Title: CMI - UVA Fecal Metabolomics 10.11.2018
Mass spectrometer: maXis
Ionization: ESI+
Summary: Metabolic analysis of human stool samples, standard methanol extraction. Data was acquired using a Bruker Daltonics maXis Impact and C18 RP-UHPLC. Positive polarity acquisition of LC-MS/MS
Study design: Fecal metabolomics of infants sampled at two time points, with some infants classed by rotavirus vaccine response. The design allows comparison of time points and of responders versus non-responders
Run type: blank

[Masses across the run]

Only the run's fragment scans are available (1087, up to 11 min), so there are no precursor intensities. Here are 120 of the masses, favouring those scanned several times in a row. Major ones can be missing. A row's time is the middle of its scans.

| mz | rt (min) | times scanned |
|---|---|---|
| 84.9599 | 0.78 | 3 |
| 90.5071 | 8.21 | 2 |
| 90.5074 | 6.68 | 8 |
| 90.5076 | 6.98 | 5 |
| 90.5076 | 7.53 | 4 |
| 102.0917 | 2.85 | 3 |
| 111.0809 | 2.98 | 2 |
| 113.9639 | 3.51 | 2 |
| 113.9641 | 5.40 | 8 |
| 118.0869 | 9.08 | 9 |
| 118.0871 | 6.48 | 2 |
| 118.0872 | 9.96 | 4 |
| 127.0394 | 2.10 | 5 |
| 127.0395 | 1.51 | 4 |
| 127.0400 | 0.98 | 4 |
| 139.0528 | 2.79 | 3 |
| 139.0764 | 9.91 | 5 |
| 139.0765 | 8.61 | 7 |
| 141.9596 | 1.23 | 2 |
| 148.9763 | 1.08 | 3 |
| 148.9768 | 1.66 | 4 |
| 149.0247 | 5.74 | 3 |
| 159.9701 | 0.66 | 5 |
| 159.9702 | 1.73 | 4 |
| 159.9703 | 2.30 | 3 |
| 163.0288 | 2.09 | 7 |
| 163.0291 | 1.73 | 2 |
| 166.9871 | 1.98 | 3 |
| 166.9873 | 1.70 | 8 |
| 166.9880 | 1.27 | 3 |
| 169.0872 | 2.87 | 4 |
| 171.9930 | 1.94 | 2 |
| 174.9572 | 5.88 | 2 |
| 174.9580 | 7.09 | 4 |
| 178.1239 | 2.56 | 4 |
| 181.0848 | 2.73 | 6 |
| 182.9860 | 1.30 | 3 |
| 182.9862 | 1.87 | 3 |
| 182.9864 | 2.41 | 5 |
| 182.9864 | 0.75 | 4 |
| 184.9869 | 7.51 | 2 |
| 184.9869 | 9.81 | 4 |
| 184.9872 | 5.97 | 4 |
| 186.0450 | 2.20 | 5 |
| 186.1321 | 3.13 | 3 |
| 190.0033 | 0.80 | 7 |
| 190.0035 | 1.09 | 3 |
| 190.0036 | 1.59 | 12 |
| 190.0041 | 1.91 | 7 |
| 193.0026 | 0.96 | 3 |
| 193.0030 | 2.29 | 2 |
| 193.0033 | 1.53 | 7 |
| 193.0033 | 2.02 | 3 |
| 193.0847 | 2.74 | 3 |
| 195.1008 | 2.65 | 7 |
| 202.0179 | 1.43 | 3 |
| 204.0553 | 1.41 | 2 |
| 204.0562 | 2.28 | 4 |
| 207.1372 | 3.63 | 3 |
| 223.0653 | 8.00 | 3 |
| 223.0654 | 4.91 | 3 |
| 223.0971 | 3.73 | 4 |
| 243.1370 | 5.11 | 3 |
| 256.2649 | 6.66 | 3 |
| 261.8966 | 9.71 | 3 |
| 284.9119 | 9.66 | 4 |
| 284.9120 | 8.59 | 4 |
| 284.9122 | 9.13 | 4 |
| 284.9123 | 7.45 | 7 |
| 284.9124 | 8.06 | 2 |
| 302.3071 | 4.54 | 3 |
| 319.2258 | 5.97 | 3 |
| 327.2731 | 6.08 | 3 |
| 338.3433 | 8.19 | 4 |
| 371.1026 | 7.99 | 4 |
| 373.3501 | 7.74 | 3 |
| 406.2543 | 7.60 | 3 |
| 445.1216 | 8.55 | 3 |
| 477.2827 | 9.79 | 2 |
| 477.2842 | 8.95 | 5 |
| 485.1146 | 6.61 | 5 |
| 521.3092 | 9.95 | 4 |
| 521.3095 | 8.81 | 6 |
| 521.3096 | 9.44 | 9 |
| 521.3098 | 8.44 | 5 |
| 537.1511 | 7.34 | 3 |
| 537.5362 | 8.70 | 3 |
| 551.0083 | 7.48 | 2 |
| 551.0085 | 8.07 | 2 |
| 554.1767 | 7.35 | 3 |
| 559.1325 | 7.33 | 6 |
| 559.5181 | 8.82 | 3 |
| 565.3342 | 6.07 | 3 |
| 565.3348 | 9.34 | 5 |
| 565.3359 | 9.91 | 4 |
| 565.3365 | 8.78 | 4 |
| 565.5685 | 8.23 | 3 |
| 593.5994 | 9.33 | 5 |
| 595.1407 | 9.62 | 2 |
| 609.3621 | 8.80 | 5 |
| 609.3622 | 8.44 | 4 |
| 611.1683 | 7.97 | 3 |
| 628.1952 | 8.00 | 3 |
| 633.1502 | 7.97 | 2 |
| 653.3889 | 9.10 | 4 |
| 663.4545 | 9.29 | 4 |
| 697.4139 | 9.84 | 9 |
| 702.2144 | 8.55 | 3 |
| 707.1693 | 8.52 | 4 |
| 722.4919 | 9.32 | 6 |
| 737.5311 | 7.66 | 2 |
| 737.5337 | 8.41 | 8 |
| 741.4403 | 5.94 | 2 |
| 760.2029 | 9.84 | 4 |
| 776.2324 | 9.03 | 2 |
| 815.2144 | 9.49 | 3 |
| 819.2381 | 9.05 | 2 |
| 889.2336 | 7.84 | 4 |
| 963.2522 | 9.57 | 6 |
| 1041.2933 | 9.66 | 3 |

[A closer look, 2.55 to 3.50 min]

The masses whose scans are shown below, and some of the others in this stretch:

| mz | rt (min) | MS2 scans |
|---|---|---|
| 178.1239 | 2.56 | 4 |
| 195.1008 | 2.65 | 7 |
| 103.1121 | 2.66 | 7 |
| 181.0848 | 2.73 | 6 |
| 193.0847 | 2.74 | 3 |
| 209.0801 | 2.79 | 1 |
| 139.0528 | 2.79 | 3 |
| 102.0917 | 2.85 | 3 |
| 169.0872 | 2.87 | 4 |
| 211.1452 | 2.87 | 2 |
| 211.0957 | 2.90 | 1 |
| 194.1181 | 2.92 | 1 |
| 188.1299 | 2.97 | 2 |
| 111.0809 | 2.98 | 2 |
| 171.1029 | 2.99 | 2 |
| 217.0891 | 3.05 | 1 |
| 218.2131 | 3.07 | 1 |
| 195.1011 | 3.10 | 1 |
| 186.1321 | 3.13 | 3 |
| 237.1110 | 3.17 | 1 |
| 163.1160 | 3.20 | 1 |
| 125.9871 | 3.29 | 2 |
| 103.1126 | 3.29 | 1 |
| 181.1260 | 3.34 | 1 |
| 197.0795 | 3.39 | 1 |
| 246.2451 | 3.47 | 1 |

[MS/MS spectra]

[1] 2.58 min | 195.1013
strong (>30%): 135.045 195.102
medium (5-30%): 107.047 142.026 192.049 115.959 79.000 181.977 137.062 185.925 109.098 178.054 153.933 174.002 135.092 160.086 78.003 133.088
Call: Best ion formula, uncertain: C9H16NaO3+. A better scan would help confirm this.

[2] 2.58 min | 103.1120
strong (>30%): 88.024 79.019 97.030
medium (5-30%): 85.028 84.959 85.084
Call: The ion is C6H15O+. A better scan would help confirm this. Much of the strong signal is not assigned to this ion.

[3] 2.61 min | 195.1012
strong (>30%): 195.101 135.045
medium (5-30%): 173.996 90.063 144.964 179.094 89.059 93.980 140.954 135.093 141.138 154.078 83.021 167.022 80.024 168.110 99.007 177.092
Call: Best ion formula, uncertain: C11H15O3+.

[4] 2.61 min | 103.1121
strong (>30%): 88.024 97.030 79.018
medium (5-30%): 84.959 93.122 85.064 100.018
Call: The ion is C6H15O+. A better scan would help confirm this. Much of the strong signal is not assigned to this ion.

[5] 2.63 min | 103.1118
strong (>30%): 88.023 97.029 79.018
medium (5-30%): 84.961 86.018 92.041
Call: The ion is C6H15O+. A better scan would help confirm this. Much of the strong signal is not assigned to this ion.

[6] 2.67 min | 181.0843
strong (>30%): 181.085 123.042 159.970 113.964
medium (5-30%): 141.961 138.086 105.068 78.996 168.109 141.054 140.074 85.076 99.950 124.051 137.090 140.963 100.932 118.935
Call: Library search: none. No formula scored well.

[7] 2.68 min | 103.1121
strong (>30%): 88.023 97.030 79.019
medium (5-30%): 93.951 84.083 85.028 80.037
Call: The ion is C6H15O+. A better scan would help confirm this. Much of the strong signal is not assigned to this ion.

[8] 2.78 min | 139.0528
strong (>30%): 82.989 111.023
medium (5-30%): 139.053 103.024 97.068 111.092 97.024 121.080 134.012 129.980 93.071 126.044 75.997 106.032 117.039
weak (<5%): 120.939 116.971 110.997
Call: Likely diethyl phosphonate, CCO[PH](=O)OCC (C4H11O3P, [M+H]+). A better scan would help confirm this.
Possible structures for C4H11O3P [M+H]+ (probability): diethyl phosphonate, CCO[PH](=O)OCC 0.71; other 0.29
Peaks: 139.053 C4H12O3P+ precursor; 82.989 H4O3P+ (loss of C4H8)

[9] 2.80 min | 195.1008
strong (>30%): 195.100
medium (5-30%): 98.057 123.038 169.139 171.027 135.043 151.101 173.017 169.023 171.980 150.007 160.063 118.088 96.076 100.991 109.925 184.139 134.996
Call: Best ion formula, uncertain: C9H16NaO3+. A better scan would help confirm this.

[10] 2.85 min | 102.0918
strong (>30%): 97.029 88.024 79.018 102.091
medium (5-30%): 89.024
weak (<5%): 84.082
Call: Best ion formula, uncertain: C5H12NO+. The call may need more than this one scan. Much of the strong signal is not assigned to this ion.

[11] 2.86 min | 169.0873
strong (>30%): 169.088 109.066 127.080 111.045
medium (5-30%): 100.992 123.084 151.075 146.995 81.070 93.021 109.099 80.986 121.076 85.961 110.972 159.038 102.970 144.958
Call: C9H13O3+; most likely C9H12O3 as [M+H]+. No structure assigned.

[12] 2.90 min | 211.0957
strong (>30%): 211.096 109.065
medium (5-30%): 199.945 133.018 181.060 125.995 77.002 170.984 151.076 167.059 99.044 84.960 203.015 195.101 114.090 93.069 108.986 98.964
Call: The ion is C11H15O4+. A better scan would help confirm this.

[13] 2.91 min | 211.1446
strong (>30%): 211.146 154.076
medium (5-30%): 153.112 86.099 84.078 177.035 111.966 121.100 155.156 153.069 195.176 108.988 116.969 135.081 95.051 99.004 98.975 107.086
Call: C11H19N2O2+; most likely C11H18N2O2 as [M+H]+. No structure assigned. Much of the strong signal is not assigned to this ion.

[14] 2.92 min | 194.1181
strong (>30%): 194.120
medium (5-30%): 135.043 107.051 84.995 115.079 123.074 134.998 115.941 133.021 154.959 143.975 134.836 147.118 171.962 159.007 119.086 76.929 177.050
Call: Best ion formula, uncertain: C11H16NO2+.

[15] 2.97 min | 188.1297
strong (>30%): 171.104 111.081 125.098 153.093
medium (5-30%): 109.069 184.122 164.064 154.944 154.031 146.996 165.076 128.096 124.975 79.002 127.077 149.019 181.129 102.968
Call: Best ion formula, uncertain: C9H18NO3+.

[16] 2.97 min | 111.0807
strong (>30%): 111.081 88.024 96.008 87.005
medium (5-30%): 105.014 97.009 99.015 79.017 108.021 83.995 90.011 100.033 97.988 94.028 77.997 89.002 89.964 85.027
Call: C7H11O+; most likely C7H10O as [M+H]+. No structure assigned. Much of the strong signal is not assigned to this ion.

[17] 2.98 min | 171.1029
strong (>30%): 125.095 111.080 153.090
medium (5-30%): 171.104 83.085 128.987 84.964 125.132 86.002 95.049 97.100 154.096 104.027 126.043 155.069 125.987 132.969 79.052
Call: C9H15O3+; most likely C9H14O3 as [M+H]+. No structure assigned.
Peaks: 171.104 C9H15O3+ precursor; 155.069 C8H11O3+ (loss of CH4); 153.090 C9H13O2+ (loss of H2O); 125.095 C8H13O+ (loss of CH2O2); 111.080 C7H11O+ (loss of C2H4O2); 97.100 C7H13+ (loss of C2H2O3); 95.049 C6H7O+ (loss of C3H8O2); 83.085 C6H11+ (loss of C3H4O3)

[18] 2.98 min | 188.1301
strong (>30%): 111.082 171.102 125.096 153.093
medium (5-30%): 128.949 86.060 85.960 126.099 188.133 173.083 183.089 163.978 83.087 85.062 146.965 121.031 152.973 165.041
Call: Elutes with scan 17, and together they fit one molecule, C9H14O3, as [M+H]+ there and [M+NH4]+ here. That would make the ion C9H18NO3+.
Peaks: 171.102 C9H15O3+ (loss of NH3); 125.096 C8H13O+ (loss of CH5NO2); 111.082 C7H11O+ (loss of C2H7NO2); 86.060 C4H8NO+; 83.087 C6H11+

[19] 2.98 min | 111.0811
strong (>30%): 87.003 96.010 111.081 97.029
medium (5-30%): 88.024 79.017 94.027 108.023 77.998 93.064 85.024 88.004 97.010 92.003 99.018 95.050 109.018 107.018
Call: Best ion formula, uncertain: C7H11O+. A better scan would help confirm this. Much of the strong signal is not assigned to this ion.

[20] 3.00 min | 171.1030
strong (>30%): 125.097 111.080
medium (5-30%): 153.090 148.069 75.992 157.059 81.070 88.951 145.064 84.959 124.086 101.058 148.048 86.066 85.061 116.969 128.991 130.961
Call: C9H15O3+; most likely C9H14O3 as [M+H]+. No structure assigned.

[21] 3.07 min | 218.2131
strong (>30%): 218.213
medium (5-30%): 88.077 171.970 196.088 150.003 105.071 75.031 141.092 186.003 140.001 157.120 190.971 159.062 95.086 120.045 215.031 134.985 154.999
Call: Best ion formula, uncertain: C12H28NO2+. A better scan would help confirm this.

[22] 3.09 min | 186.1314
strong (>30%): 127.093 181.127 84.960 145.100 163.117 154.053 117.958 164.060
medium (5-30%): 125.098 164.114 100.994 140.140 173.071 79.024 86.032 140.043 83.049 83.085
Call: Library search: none. No formula scored well.

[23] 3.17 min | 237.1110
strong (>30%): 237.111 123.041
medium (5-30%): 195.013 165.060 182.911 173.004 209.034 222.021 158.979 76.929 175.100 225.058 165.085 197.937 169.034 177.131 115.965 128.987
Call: Best ion formula, uncertain: C11H18NaO4+. This ion alone may not settle the call. Much of the strong signal is not assigned to this ion.

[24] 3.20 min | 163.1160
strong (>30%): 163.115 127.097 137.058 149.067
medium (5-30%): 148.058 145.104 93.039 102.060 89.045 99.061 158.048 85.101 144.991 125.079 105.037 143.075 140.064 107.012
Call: Best ion formula, uncertain: C8H19OS+. A better scan would help confirm this. Much of the strong signal is not assigned to this ion.

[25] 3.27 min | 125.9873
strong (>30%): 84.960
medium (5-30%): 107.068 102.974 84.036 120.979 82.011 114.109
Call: Reads as inorganic or metal-containing ion.

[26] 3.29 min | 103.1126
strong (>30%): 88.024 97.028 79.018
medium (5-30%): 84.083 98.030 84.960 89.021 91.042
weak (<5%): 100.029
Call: C6H15O+; most likely C6H14O as [M+H]+. No structure assigned. Much of the strong signal is not assigned to this ion.

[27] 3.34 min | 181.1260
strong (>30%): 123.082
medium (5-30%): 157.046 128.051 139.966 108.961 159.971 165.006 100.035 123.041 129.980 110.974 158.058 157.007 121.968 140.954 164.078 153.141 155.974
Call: Best ion formula, uncertain: C8H21O2S+. This ion alone may not settle the call. Much of the strong signal is not assigned to this ion.

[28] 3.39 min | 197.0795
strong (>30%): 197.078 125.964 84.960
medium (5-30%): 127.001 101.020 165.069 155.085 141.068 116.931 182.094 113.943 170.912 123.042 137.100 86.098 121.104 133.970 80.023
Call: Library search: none. No formula scored well.

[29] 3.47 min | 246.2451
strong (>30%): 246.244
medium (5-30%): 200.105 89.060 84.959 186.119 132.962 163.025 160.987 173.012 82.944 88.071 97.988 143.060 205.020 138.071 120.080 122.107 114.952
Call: Best ion formula, uncertain: C14H32NO2+. A better scan would help confirm this.

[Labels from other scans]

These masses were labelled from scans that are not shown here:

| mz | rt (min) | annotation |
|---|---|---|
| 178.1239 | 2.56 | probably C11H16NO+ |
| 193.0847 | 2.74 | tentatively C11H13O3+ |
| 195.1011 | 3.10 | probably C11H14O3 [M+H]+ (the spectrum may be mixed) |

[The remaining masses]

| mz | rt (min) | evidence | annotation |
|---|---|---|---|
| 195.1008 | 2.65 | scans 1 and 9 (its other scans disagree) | tentatively C9H16NaO3+ |
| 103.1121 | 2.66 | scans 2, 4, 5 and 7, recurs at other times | probably C6H15O+ (the spectrum may be mixed) (perhaps background, or a peak's tail) |
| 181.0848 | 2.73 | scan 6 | unlabelled |
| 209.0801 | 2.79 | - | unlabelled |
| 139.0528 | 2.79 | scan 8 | likely diethyl phosphonate, C4H11O3P [M+H]+, usually a lab contaminant |
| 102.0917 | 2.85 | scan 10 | tentatively C5H12NO+ (the spectrum may be mixed) |
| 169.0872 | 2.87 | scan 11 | probably C9H12O3 [M+H]+ |
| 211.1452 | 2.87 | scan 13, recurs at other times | probably C11H18N2O2 [M+H]+ (the spectrum may be mixed) (perhaps background, or a peak's tail) |
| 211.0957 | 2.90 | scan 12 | probably C11H15O4+ |
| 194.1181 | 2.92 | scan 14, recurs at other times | tentatively C11H16NO2+ (perhaps background, or a peak's tail) |
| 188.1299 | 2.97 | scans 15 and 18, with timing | probably [M+NH4]+ of the molecule that gives 171.1029 (C9H14O3) |
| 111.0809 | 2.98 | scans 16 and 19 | probably C7H10O [M+H]+ (the spectrum may be mixed) |
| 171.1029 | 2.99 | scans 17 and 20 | probably C9H14O3 [M+H]+ |
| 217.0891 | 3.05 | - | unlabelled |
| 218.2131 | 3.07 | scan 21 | tentatively C12H28NO2+ |
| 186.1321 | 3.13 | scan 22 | unlabelled |
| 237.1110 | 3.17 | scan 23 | tentatively C11H18NaO4+ (the spectrum may be mixed) |
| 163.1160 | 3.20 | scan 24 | tentatively C8H19OS+ (the spectrum may be mixed) |
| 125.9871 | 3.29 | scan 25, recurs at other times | probably an inorganic or metal-containing ion (perhaps background, or a peak's tail) |
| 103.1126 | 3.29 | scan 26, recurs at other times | probably C6H14O [M+H]+ (the spectrum may be mixed) (perhaps background, or a peak's tail) |
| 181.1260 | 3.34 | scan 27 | tentatively C8H21O2S+ (the spectrum may be mixed) |
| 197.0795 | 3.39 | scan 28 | unlabelled |
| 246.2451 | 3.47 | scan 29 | tentatively C14H32NO2+ |

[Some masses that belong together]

- At 2.99 min, 2 masses probably come from one molecule, C9H14O3: 171.1029 [M+H]+ and 188.1299 [M+NH4]+.